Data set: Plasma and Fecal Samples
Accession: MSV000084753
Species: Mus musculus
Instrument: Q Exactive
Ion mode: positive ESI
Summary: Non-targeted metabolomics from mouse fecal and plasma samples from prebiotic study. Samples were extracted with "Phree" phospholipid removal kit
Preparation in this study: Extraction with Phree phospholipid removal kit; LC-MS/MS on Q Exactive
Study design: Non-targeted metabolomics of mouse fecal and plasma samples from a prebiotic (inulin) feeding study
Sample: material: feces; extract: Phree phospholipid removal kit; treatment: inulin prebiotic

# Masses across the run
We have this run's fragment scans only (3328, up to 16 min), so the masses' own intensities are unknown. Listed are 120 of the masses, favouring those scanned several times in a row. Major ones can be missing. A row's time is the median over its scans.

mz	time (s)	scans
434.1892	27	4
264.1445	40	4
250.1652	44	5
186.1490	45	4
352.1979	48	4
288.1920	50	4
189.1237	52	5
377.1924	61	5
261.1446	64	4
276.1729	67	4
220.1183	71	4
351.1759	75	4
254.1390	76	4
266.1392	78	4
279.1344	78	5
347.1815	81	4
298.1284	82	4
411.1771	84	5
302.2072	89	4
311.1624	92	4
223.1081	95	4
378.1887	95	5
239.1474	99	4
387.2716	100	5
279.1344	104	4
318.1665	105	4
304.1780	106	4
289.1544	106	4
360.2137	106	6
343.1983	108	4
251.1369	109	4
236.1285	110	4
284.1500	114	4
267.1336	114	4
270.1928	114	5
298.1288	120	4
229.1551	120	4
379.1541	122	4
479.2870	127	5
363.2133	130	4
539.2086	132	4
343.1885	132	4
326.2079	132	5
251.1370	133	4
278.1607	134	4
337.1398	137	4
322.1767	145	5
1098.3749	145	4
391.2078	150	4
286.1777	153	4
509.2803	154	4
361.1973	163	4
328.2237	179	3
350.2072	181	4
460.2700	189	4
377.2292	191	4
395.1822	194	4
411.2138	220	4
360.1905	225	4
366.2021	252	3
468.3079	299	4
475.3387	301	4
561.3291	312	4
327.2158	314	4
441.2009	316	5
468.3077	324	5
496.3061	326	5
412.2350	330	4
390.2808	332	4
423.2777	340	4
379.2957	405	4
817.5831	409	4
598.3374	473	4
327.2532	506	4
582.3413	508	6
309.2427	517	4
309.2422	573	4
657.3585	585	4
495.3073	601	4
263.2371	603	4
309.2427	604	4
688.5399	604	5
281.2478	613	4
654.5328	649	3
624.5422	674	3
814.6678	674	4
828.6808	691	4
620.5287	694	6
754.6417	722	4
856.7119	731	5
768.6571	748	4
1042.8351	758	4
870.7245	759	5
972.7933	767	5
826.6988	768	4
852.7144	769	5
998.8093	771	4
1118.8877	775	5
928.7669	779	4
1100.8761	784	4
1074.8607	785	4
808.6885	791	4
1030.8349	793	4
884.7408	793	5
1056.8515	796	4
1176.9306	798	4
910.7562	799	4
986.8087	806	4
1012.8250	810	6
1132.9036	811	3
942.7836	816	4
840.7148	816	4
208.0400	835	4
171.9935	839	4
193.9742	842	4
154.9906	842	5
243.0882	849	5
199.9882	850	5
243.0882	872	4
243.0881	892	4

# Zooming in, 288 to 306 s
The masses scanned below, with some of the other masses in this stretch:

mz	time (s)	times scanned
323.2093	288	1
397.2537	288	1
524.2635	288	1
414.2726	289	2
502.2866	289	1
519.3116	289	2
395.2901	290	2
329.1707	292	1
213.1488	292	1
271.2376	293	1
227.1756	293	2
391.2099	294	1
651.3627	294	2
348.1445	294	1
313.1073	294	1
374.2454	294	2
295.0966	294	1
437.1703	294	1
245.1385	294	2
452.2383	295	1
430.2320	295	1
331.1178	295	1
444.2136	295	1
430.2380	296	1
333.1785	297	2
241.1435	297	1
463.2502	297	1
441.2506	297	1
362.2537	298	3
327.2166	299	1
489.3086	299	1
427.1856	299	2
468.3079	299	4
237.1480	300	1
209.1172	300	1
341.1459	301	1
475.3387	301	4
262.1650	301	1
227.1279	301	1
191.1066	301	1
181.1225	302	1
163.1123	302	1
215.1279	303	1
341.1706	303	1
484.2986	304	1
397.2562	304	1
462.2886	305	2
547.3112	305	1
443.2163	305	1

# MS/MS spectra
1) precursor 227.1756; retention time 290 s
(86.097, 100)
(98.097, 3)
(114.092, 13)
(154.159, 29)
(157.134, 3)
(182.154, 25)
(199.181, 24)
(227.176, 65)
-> Tentatively Cyclo(L-leucyl-leucyl), CC(C)CC1NC(=O)C(CC(C)C)NC1=O or a related isomer (C12H22N2O2, [M+H]+). Class: Carboxylic acids and derivatives.
Peaks:
- 86.097 C5H12N+
- 114.092 C6H12NO+
- 154.159 C10H20N+
- 182.154 C11H20NO+
- 199.181 C11H23N2O+
- 227.176 precursor

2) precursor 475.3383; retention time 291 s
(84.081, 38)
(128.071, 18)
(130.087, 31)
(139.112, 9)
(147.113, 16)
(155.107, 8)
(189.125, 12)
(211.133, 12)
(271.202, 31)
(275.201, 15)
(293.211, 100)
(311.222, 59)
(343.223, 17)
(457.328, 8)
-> Tentative composition C24H47N2O7+.
Peaks:
- 84.081 C5H10N+
- 128.071 C6H10NO2+
- 130.087 C6H12NO2+
- 139.112 C9H15O+
- 147.113 C6H15N2O2+
- 155.107 C9H15O2+
- 189.125 C8H17N2O3+
- 211.133 C12H19O3+
- 271.202 C14H27N2O3+
- 311.222 C18H31O4+
- 343.223 C17H31N2O5+
- 457.328 C24H45N2O6+

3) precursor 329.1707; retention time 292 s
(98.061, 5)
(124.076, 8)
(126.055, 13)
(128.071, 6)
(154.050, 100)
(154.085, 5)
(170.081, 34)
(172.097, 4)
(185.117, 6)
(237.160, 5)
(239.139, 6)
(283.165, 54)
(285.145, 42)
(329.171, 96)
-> Composition C15H25N2O6+; not identified further.
Peaks:
- 98.061 C5H8NO+
- 124.076 C7H10NO+
- 126.055 C6H8NO2+
- 128.071 C6H10NO2+
- 154.050 C7H8NO3+
- 170.081 C8H12NO3+
- 172.097 C8H14NO3+
- 185.117 C10H17O3+
- 237.160 C13H21N2O2+
- 239.139 C12H19N2O3+
- 283.165 C14H23N2O4+
- 285.145 C13H21N2O5+
- 329.171 precursor

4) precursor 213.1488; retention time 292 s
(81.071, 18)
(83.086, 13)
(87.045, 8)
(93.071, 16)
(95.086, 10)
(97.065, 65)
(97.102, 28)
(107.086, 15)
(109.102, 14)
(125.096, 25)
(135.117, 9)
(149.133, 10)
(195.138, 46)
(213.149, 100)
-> Composition C12H21O3+; not identified further.
Peaks:
- 81.071 C6H9+
- 83.086 C6H11+
- 87.045 C4H7O2+
- 93.071 C7H9+
- 95.086 C7H11+
- 97.065 C6H9O+
- 97.102 C7H13+
- 107.086 C8H11+
- 109.102 C8H13+
- 125.096 C8H13O+
- 135.117 C10H15+
- 149.133 C11H17+
- 195.138 C12H19O2+
- 213.149 precursor

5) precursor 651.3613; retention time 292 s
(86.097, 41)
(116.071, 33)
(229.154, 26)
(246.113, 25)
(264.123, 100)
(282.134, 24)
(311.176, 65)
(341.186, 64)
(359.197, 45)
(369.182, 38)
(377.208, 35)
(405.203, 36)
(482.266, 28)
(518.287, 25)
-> C32H51N4O10+; most likely C32H50N4O10 as [M+H]+. No structure assigned. Class: Carboxylic acids and derivatives.
Peaks:
- 86.097 C5H12N+
- 116.071 C5H10NO2+
- 229.154 C11H21N2O3+
- 246.113 C14H16NO3+
- 264.123 C14H18NO4+
- 282.134 C14H20NO5+
- 311.176 C19H23N2O2+
- 341.186 C20H25N2O3+
- 359.197 C20H27N2O4+
- 369.182 C21H25N2O4+
- 377.208 C20H29N2O5+
- 405.203 C21H29N2O6+
- 518.287 C27H40N3O7+

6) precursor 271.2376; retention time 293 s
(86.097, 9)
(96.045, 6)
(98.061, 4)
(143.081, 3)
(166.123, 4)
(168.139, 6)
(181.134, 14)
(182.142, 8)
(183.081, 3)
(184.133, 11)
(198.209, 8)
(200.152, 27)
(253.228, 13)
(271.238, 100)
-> Candidate ion formulas, none certain: C15H31N2O2+, score 0.88. If right, neutral C15H30N2O2, [M+H]+. Under C15H31N2O2+: fragments: 253.228 C15H29N2O+, 184.133 C10H18NO2+, 168.139 C10H18NO+, 143.081 C6H11N2O2+, 98.061 C5H8NO+, 96.045 C5H6NO+, 86.097 C5H12N+. Precursor loses H2O to 253.228.

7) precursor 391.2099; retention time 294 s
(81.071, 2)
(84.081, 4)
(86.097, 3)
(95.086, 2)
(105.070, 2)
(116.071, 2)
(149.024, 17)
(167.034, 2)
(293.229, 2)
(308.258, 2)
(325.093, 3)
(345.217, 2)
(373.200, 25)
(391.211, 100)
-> Precursor loses H2O to 373.200. By mass alone: 116.071 C5H10NO2+, 105.070 C8H9+, 95.086 C7H11+, 86.097 C5H12N+, 84.081 C5H10N+, 81.071 C6H9+. Commonly read as 84.081 (lysine or pipecolate immonium), though other structures fit.

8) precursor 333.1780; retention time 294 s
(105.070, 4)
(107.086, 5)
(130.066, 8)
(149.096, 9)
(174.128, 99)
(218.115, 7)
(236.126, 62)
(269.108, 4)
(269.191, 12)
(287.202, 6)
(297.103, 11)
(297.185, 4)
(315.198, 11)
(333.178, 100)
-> C16H26N2NaO4+; most likely C16H26N2O4 as [M+Na]+. No structure assigned. Class: Carboxylic acids and derivatives. A better scan would help confirm this.
Candidates for C16H26N2O4 [M+Na]+, with the chance of each:
- O=C(CCC(=O)N1CCCC1C(=O)O)NC1CCCCCC1: 14%
- other: 86%
Peaks:
- 105.070 C8H9+
- 107.086 C8H11+
- 130.066 C9H8N+
- 149.096 C10H13O+
- 174.128 C12H16N+
- 218.115 C11H17NNaO2+
- 236.126 C11H19NNaO3+
- 333.178 precursor

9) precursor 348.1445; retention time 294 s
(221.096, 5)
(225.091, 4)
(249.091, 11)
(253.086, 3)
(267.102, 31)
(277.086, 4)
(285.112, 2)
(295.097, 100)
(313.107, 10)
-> Composition C18H22NO6+; not identified further.
Peaks:
- 221.096 C16H13O+
- 225.091 C15H13O2+
- 249.091 C17H13O2+
- 267.102 C17H15O3+
- 295.097 C18H15O4+
- 313.107 C18H17O5+

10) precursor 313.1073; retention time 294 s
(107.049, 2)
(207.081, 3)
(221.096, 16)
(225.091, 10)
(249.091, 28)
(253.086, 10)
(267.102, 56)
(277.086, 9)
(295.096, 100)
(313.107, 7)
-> C18H17O5+; most likely C18H16O5 as [M+H]+. No structure assigned.
Peaks:
- 221.096 C16H13O+
- 225.091 C15H13O2+
- 249.091 C17H13O2+
- 253.086 C16H13O3+
- 267.102 C17H15O3+
- 277.086 C18H13O3+
- 295.096 C18H15O4+
- 313.107 precursor

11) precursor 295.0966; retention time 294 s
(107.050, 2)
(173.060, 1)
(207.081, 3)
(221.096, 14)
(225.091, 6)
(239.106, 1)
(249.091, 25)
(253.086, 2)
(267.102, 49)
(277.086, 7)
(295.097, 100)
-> Appears at about the same time as scan 10, and together they fit one molecule, C18H16O5, as [M+H]+ there and [M+H-H2O]+ here. That would make the ion C18H15O4+.
Peaks:
- 207.081 C15H11O+
- 221.096 C16H13O+
- 225.091 C15H13O2+
- 249.091 C17H13O2+
- 253.086 C16H13O3+
- 267.102 C17H15O3+
- 277.086 C18H13O3+
- 295.097 precursor

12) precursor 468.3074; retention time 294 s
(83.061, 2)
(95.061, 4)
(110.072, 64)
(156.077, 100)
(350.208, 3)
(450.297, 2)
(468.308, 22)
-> Composition C24H42N3O6+; not identified further. Class: Carboxylic acids and derivatives.
Peaks:
- 110.072 C5H8N3+
- 156.077 C6H10N3O2+
- 468.308 precursor

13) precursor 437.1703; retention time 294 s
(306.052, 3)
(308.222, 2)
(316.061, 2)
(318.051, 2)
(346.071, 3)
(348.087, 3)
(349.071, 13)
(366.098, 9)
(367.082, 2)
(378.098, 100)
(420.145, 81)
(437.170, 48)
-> Candidate ion formulas, none certain: C24H25N2O6+, score 0.59; C16H29N4O8S+, score 0.32. Under C24H25N2O6+: assigned ions: 420.145 C24H22NO6+, 378.098 C21H16NO6+, 366.098 C20H16NO6+, 349.071 C20H13O6+. Precursor loses NH3 to 420.145, C3H9N to 378.098.

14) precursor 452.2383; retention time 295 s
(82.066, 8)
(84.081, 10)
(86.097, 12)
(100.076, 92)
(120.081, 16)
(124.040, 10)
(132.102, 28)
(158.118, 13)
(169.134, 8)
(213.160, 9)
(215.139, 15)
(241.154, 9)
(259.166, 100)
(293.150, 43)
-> Tentative composition C22H34N3O7+.
Peaks:
- 82.066 C5H8N+
- 84.081 C5H10N+
- 86.097 C5H12N+
- 100.076 C5H10NO+
- 120.081 C8H10N+
- 124.040 C6H6NO2+
- 132.102 C6H14NO2+
- 158.118 C8H16NO2+
- 169.134 C9H17N2O+
- 213.160 C11H21N2O2+
- 215.139 C10H19N2O3+
- 241.154 C12H21N2O3+
- 259.166 C12H23N2O4+
- 293.150 C15H21N2O4+

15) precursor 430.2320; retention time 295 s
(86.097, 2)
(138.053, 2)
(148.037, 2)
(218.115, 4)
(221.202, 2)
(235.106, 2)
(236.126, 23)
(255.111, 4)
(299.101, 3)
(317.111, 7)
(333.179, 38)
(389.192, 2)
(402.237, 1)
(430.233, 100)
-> C21H33N3NaO5+; most likely C21H33N3O5 as [M+Na]+. No structure assigned.
Candidates for C21H33N3O5 [M+Na]+, with the chance of each:
- CC(C)CCC(=O)N1CCCC1C(=O)N1CCCC1C(=O)N1CCCC1C(=O)O (in silico): 11%
- other: 89%
Peaks:
- 86.097 C5H12N+
- 138.053 C5H9NNaO2+
- 148.037 C6H7NNaO2+
- 218.115 C11H17NNaO2+
- 221.202 C14H25N2+
- 235.106 C10H16N2NaO3+
- 236.126 C11H19NNaO3+
- 255.111 C13H16N2NaO2+
- 299.101 C14H16N2NaO4+
- 317.111 C14H18N2NaO5+
- 333.179 C16H26N2NaO4+
- 430.233 precursor

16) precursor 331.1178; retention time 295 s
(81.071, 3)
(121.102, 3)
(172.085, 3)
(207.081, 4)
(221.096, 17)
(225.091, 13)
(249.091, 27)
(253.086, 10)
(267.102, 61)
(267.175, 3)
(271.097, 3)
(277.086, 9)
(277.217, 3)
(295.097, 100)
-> C18H19O6+; most likely C18H18O6 as [M+H]+. No structure assigned.
Candidates for C18H18O6 [M+H]+, with the chance of each:
- O=C(O)CCc1ccc(O)c(-c2cc(CCC(=O)O)ccc2O)c1: 26%
- O=C(O)CCc1ccc(Oc2cc(CCC(=O)O)ccc2O)cc1: 8%
- other: 66%
Peaks:
- 221.096 C16H13O+
- 225.091 C15H13O2+
- 249.091 C17H13O2+
- 253.086 C16H13O3+
- 267.102 C17H15O3+
- 277.086 C18H13O3+
- 295.097 C18H15O4+

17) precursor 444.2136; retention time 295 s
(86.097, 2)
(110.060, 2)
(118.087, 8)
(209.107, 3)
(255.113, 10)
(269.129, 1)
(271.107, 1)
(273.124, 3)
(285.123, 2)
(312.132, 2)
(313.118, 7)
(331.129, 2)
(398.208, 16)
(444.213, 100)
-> Tentatively CC(C)CC(NC(Cc1cncn1C(Cc1ccccc1)C1=COCO1)C(=O)O)C(=O)O or a related isomer (C23H29N3O6, [M+H]+). Class: Carboxylic acids and derivatives.
Peaks:
- 86.097 C5H12N+
- 110.060 C6H8NO+
- 118.087 C5H12NO2+
- 209.107 C14H13N2+
- 255.113 C15H15N2O2+
- 269.129 C16H17N2O2+
- 271.107 C15H15N2O3+
- 273.124 C15H17N2O3+
- 285.123 C16H17N2O3+
- 312.132 C14H20N2O6+•
- 313.118 C17H17N2O4+
- 331.129 C17H19N2O5+
- 398.208 C22H28N3O4+
- 444.213 precursor

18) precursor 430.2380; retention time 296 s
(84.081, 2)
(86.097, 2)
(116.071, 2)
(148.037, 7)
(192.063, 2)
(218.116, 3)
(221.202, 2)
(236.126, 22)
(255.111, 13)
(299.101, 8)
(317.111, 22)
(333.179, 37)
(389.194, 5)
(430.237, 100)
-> By mass alone: 116.071 C5H10NO2+, 86.097 C5H12N+, 84.081 C5H10N+.

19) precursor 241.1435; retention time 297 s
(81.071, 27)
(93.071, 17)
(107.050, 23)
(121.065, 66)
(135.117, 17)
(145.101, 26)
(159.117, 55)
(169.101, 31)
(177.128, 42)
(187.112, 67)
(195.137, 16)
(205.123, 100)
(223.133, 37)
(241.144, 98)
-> C13H21O4+; most likely C13H20O4 as [M+H]+. No structure assigned.
Peaks:
- 81.071 C6H9+
- 93.071 C7H9+
- 107.050 C7H7O+
- 121.065 C8H9O+
- 135.117 C10H15+
- 145.101 C11H13+
- 159.117 C12H15+
- 169.101 C13H13+
- 177.128 C12H17O+
- 187.112 C13H15O+
- 205.123 C13H17O2+
- 223.133 C13H19O3+
- 241.144 precursor

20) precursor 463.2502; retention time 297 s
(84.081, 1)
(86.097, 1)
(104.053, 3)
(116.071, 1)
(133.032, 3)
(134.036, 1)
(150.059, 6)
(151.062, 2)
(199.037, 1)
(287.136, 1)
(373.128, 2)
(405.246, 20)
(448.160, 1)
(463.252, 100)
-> C20H40NaO10+; most likely C20H40O10 as [M+Na]+. No structure assigned.
Candidates for C20H40O10 [M+Na]+, with the chance of each:
- CCCCOCCOCCOCCOCCOCCOCCOCCOCC(=O)O: 45%
- other: 55%
Peaks:
- 405.246 C18H38NaO8+
- 463.252 precursor

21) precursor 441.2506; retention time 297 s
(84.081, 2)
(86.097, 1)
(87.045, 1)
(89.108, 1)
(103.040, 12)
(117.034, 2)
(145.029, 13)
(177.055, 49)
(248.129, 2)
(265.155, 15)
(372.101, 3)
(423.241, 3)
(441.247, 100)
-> Candidate ion formulas, none certain: C24H33N4O4+, score 0.53. If right, neutral C24H32N4O4, [M+H]+. Under C24H33N4O4+: peaks explained: 423.241 C24H31N4O3+, 265.155 C14H21N2O3+, 248.129 C14H18NO3+, 177.055 C10H9O3+, 145.029 C9H5O2+, 103.040 C4H7O3+.

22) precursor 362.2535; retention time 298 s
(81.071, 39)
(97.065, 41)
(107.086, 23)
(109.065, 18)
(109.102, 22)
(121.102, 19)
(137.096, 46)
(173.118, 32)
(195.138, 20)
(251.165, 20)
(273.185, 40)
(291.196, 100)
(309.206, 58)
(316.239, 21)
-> Candidate ion formulas, none certain: C18H36NO6+, score 0.81. Under C18H36NO6+: assigned product ions: 309.206 C18H29O4+, 291.196 C18H27O3+, 273.185 C18H25O2+, 251.165 C15H23O3+, 195.138 C12H19O2+, 173.118 C9H17O3+, 137.096 C9H13O+, 121.102 C9H13+, 109.102 C8H13+, 109.065 C7H9O+, 107.086 C8H11+, 97.065 C6H9O+, 81.071 C6H9+.

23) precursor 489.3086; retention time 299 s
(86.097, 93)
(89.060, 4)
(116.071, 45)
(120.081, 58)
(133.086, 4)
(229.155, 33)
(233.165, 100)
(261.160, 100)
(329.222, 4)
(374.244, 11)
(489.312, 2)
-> C26H41N4O5+; most likely C26H40N4O5 as [M+H]+. No structure assigned. Class: Polypeptides.
Candidates for C26H40N4O5 [M+H]+, with the chance of each:
- CCC(C)C(N)C(=O)NC(Cc1ccccc1)C(=O)NC(C(=O)N1CCCC1C(=O)O)C(C)CC (in silico): 9%
- CCC(C)C(N)C(=O)NC(Cc1ccccc1)C(=O)NC(CC(C)C)C(=O)N1CCCC1C(=O)O (in silico): 3%
- CCC(C)C(NC(=O)C(Cc1ccccc1)NC(=O)C(N)CC(C)C)C(=O)N1CCCC1C(=O)O (in silico): 3%
- other: 85%
Peaks:
- 86.097 C5H12N+
- 116.071 C5H10NO2+
- 120.081 C8H10N+
- 229.155 C11H21N2O3+
- 233.165 C14H21N2O+
- 261.160 C15H21N2O2+
- 374.244 C21H32N3O3+
- 489.312 precursor

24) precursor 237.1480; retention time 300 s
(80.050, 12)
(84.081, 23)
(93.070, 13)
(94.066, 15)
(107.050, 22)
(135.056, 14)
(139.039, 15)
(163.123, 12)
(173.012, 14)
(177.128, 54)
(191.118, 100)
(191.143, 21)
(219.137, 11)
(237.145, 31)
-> Precursor loses H2O to 219.137, CH2O2 to 191.143, C2H4O2 to 177.128. By mass alone: 163.123 C10H15N2+, 107.050 C7H7O+, 93.070 C7H9+, 84.081 C5H10N+. Commonly read as 84.081 (lysine or pipecolate immonium), though other structures fit.

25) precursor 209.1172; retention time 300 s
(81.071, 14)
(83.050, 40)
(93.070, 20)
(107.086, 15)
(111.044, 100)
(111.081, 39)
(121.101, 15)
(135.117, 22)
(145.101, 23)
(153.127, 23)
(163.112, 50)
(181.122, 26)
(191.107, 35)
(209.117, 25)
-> Composition C12H17O3+; not identified further. May be an in-source fragment.
Peaks:
- 81.071 C6H9+
- 83.050 C5H7O+
- 93.070 C7H9+
- 107.086 C8H11+
- 111.044 C6H7O2+
- 111.081 C7H11O+
- 121.101 C9H13+
- 135.117 C10H15+
- 145.101 C11H13+
- 153.127 C10H17O+
- 163.112 C11H15O+
- 181.122 C11H17O2+
- 191.107 C12H15O2+
- 209.117 precursor

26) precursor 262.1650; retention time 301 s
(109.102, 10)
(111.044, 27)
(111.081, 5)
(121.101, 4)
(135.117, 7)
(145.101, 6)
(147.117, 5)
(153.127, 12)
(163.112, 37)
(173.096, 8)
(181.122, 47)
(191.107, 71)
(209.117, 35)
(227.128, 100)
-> C12H24NO5+; most likely C12H20O5 as [M+NH4]+. No structure assigned.
Peaks:
- 109.102 C8H13+
- 111.044 C6H7O2+
- 111.081 C7H11O+
- 135.117 C10H15+
- 145.101 C11H13+
- 147.117 C11H15+
- 153.127 C10H17O+
- 163.112 C11H15O+
- 173.096 C12H13O+
- 181.122 C11H17O2+
- 191.107 C12H15O2+
- 209.117 C12H17O3+
- 227.128 C12H19O4+

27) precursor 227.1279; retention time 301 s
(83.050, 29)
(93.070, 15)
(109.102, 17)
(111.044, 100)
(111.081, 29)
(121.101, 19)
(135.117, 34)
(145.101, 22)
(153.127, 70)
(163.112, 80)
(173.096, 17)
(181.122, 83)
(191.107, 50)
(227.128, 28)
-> Appears at about the same time as scan 26, and together they fit one molecule, C12H20O5, as [M+NH4]+ there and [M+H-H2O]+ here. That would make the ion C12H19O4+.
Peaks:
- 83.050 C5H7O+
- 93.070 C7H9+
- 111.044 C6H7O2+
- 111.081 C7H11O+
- 121.101 C9H13+
- 135.117 C10H15+
- 145.101 C11H13+
- 153.127 C10H17O+
- 163.112 C11H15O+
- 173.096 C12H13O+
- 181.122 C11H17O2+
- 191.107 C12H15O2+
- 227.128 precursor

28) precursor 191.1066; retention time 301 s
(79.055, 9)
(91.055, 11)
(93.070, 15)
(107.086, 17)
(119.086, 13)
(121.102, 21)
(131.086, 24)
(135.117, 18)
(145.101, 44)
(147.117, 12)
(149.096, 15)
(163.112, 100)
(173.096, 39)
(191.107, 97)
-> Composition C12H15O2+; not identified further.
Peaks:
- 79.055 C6H7+
- 91.055 C7H7+
- 93.070 C7H9+
- 107.086 C8H11+
- 119.086 C9H11+
- 121.102 C9H13+
- 131.086 C10H11+
- 135.117 C10H15+
- 145.101 C11H13+
- 147.117 C11H15+
- 149.096 C10H13O+
- 163.112 C11H15O+
- 173.096 C12H13O+
- 191.107 precursor

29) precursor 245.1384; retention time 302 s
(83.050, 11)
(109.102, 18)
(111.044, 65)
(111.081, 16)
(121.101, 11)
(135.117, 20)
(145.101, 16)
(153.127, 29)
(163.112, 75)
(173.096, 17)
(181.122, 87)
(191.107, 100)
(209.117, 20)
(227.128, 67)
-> C12H21O5+; most likely C12H20O5 as [M+H]+. No structure assigned.
Candidates for C12H20O5 [M+H]+, with the chance of each:
- 4-Oxododecanedioic acid, O=C(O)CCCCCCCC(=O)CCC(=O)O: 18%
- other: 82%
Peaks:
- 83.050 C5H7O+
- 109.102 C8H13+
- 111.044 C6H7O2+
- 111.081 C7H11O+
- 121.101 C9H13+
- 135.117 C10H15+
- 145.101 C11H13+
- 153.127 C10H17O+
- 163.112 C11H15O+
- 173.096 C12H13O+
- 181.122 C11H17O2+
- 191.107 C12H15O2+
- 209.117 C12H17O3+
- 227.128 C12H19O4+

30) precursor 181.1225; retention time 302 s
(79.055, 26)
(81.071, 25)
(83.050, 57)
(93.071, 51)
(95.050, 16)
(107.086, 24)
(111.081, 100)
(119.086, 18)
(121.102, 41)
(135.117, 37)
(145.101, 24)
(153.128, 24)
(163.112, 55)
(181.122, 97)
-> Composition C11H17O2+; not identified further.
Peaks:
- 79.055 C6H7+
- 81.071 C6H9+
- 83.050 C5H7O+
- 93.071 C7H9+
- 95.050 C6H7O+
- 107.086 C8H11+
- 111.081 C7H11O+
- 119.086 C9H11+
- 121.102 C9H13+
- 135.117 C10H15+
- 145.101 C11H13+
- 153.128 C10H17O+
- 163.112 C11H15O+
- 181.122 precursor

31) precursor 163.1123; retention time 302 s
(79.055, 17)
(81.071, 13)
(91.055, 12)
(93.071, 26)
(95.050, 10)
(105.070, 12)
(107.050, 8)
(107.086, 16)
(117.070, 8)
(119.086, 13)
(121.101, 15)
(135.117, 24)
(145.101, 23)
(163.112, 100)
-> Composition C11H15O+; not identified further.
Peaks:
- 79.055 C6H7+
- 81.071 C6H9+
- 91.055 C7H7+
- 93.071 C7H9+
- 95.050 C6H7O+
- 105.070 C8H9+
- 107.050 C7H7O+
- 107.086 C8H11+
- 117.070 C9H9+
- 119.086 C9H11+
- 121.101 C9H13+
- 135.117 C10H15+
- 145.101 C11H13+
- 163.112 precursor

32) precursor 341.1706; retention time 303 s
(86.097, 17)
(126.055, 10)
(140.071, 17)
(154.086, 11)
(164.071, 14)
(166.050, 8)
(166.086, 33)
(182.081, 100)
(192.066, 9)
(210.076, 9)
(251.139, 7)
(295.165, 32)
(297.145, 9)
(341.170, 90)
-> Composition C16H25N2O6+; not identified further. Class: Carboxylic acids and derivatives.
Peaks:
- 86.097 C5H12N+
- 126.055 C6H8NO2+
- 140.071 C7H10NO2+
- 154.086 C8H12NO2+
- 164.071 C9H10NO2+
- 166.050 C8H8NO3+
- 166.086 C9H12NO2+
- 182.081 C9H12NO3+
- 192.066 C10H10NO3+
- 210.076 C10H12NO4+
- 251.139 C13H19N2O3+
- 295.165 C15H23N2O4+
- 297.145 C14H21N2O5+
- 341.170 precursor

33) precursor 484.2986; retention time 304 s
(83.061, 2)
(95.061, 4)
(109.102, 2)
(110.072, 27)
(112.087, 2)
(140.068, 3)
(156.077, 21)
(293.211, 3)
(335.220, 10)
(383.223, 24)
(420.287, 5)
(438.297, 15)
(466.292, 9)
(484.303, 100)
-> By mass alone: 156.077 C6H10N3O2+, 109.102 C8H13+, 95.061 C5H7N2+, 83.061 C4H7N2+.

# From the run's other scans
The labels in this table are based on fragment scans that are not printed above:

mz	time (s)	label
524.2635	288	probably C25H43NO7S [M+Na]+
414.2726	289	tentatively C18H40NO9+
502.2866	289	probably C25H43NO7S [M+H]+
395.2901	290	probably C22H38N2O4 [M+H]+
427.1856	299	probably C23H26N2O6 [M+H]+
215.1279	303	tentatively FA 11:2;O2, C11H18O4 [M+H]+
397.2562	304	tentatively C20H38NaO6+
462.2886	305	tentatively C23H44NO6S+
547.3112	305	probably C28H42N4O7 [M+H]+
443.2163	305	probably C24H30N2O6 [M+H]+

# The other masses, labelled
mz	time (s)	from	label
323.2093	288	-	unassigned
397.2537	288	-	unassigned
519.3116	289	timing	probably [M+NH4]+ of the molecule that gives 502.2866 (C25H43NO7S)
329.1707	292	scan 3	C15H25N2O6+
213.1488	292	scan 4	C12H21O3+
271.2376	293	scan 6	unassigned
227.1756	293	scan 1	tentatively Cyclo(L-leucyl-leucyl) or an isomer, C12H22N2O2 [M+H]+
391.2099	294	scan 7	unassigned
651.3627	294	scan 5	probably C32H50N4O10 [M+H]+
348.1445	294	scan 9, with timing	probably [M+NH4]+ of the molecule that gives 331.1178 (C18H18O6)
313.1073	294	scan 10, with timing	probably [M+H-H2O]+ of the molecule that gives 331.1178 (C18H18O6)
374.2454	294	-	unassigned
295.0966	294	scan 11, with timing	probably [M+H-2H2O]+ of the molecule that gives 331.1178 (C18H18O6)
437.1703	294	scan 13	unassigned
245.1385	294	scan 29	probably C12H20O5 [M+H]+
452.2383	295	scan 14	tentatively C22H34N3O7+
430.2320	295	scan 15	probably C21H33N3O5 [M+Na]+
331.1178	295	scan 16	probably C18H18O6 [M+H]+
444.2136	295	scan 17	tentatively CC(C)CC(NC(Cc1cncn1C(Cc1ccccc1)C1=COCO1)C(=O)O)C(=O)O or an isomer, C23H29N3O6 [M+H]+
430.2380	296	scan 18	unassigned
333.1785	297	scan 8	probably C16H26N2O4 [M+Na]+
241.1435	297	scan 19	probably C13H20O4 [M+H]+
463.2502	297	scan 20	probably C20H40O10 [M+Na]+
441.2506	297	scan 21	unassigned
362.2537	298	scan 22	unassigned
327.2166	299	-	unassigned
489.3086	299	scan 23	probably C26H40N4O5 [M+H]+
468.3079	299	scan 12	C24H42N3O6+
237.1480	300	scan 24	unassigned
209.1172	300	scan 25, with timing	probably [M+H-2H2O]+ of the molecule that gives 262.1650 (C12H20O5)
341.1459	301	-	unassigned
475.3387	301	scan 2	tentatively C24H47N2O7+
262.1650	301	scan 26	probably C12H20O5 [M+NH4]+
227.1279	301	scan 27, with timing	probably [M+H-H2O]+ of the molecule that gives 262.1650 (C12H20O5)
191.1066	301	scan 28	C12H15O2+
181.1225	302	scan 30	C11H17O2+
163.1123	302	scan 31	C11H15O+
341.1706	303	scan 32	C16H25N2O6+
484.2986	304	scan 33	unassigned

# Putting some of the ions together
- At 289 s, 2 masses probably come from one molecule, C25H43NO7S: 502.2866 [M+H]+ and 519.3116 [M+NH4]+.
- At 295 s, 4 masses probably come from one molecule, C18H18O6: 331.1178 [M+H]+, 348.1445 [M+NH4]+, 313.1073 [M+H-H2O]+ and 295.0966 [M+H-2H2O]+.
- At 301 s, 3 masses probably come from one molecule, C12H20O5: 262.1650 [M+NH4]+, 227.1279 [M+H-H2O]+ and 209.1172 [M+H-2H2O]+.